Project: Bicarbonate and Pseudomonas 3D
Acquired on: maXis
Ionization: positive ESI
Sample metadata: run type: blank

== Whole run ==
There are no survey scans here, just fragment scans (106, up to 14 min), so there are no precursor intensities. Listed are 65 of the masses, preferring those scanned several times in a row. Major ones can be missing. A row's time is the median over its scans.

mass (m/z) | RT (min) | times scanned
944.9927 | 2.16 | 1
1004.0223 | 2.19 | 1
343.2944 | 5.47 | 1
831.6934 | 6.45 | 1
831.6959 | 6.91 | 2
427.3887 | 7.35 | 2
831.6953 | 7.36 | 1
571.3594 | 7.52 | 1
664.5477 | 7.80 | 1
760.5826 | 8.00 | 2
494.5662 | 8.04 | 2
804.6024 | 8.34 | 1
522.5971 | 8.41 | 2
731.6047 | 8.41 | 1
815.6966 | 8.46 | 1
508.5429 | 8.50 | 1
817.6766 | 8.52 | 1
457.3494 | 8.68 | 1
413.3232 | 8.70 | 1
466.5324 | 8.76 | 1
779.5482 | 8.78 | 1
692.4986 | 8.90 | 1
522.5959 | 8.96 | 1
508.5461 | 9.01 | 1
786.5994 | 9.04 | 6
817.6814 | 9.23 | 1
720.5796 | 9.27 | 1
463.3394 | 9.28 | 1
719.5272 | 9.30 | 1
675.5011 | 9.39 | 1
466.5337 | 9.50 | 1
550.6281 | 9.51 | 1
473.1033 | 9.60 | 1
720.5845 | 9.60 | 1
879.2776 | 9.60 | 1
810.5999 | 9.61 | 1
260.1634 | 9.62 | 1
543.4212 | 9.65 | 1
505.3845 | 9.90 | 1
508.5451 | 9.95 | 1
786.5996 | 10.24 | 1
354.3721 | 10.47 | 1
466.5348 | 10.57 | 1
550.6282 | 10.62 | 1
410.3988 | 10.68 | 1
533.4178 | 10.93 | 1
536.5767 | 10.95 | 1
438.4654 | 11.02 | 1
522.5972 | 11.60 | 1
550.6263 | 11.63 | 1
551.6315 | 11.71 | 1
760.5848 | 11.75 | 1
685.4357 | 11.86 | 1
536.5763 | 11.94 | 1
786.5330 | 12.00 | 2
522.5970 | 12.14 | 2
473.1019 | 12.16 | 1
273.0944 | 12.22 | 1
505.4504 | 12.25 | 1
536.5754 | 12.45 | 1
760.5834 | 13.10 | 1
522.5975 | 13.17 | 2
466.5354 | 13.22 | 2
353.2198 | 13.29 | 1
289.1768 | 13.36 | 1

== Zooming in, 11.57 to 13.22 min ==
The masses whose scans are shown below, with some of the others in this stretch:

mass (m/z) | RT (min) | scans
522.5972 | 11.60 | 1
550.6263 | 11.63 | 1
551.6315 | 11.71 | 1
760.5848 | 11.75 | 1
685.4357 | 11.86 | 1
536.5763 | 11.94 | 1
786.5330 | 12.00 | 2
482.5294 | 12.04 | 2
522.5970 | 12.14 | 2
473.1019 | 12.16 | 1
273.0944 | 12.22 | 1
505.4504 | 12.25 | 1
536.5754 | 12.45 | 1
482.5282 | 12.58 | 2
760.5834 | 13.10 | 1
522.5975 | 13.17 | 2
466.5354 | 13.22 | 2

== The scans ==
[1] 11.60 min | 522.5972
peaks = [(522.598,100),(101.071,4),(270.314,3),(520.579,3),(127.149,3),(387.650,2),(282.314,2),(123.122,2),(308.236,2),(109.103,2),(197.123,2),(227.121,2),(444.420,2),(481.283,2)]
Ion formula probably C36H76N+.

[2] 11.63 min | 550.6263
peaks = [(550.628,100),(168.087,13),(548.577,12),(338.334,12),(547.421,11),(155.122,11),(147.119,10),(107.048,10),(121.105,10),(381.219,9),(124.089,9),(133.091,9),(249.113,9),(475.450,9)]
Ion formula probably C38H80N+. This scan alone may not settle the call.

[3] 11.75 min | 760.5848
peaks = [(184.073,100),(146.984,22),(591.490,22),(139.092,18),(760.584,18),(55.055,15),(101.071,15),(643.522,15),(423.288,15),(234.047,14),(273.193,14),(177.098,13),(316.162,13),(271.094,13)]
C42H83NO8P+; most likely C42H82NO8P as [M+H]+. No structure assigned. Class: Glycerophospholipids.
Peak assignments: 760.584 precursor | 643.522 C41H72O3P+ | 423.288 C21H44O6P+ | 184.073 C5H15NO4P+ | 146.984 C4H4O4P+

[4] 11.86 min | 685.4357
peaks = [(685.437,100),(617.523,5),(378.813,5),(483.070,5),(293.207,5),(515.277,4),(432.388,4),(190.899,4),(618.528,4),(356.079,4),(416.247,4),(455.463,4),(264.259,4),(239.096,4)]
Ion formula probably C42H63NaO4P+. This ion alone may not settle the call.

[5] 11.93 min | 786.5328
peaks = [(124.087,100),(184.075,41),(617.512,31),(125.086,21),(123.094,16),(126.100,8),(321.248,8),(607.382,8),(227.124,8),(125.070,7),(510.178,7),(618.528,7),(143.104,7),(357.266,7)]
Ion formula probably C42H77NO10P+. This scan alone may not settle the call. Some main peaks are unassigned, so the spectrum may be mixed.

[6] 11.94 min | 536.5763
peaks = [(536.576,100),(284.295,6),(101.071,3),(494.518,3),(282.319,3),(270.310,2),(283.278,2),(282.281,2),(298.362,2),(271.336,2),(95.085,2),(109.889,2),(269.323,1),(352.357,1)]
Ion formula probably C36H74NO+.

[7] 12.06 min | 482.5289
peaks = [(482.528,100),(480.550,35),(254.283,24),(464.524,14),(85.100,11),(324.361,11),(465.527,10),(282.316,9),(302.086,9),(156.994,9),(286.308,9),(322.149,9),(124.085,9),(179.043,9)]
Ion formula C32H68NO+; adduct and structure open. This scan alone may not settle the call.

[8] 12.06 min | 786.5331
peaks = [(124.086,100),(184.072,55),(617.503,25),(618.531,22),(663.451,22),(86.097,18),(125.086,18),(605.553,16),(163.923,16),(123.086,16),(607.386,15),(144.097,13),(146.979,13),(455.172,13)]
Ion formula probably C42H77NO10P+. This scan alone may not settle the call.

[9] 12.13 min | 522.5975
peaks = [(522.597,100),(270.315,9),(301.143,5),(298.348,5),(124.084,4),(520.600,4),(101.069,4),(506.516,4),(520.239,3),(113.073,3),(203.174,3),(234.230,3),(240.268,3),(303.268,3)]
Ion formula probably C36H76N+.

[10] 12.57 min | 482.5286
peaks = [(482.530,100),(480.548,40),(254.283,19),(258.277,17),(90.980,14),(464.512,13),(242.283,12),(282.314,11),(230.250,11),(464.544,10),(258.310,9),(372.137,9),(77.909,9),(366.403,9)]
Ion formula C32H68NO+; adduct and structure open. This scan alone may not settle the call.

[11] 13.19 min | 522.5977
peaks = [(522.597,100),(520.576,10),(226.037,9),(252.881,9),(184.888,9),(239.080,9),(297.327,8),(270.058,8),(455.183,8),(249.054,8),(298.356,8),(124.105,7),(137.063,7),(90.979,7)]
Ion formula C36H76N+; adduct and structure open.

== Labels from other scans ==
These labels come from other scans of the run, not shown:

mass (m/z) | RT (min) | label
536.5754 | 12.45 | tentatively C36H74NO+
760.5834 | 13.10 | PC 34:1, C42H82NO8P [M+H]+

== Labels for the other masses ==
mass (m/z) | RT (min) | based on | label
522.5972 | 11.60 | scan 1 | tentatively C36H76N+
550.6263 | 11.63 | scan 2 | tentatively C38H80N+
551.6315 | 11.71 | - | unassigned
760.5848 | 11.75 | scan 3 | probably C42H82NO8P [M+H]+
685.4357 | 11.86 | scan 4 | tentatively C42H63NaO4P+
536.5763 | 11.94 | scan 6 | tentatively C36H74NO+
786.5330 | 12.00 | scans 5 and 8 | tentatively C42H77NO10P+ (the spectrum may be mixed)
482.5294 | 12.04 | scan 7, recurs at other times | probably C32H68NO+ (perhaps background, or a peak's tail)
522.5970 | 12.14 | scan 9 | tentatively C36H76N+
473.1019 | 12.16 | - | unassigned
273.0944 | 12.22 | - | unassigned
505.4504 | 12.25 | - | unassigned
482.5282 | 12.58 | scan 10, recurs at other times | probably C32H68NO+ (perhaps background, or a peak's tail)
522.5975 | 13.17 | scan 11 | probably C36H76N+
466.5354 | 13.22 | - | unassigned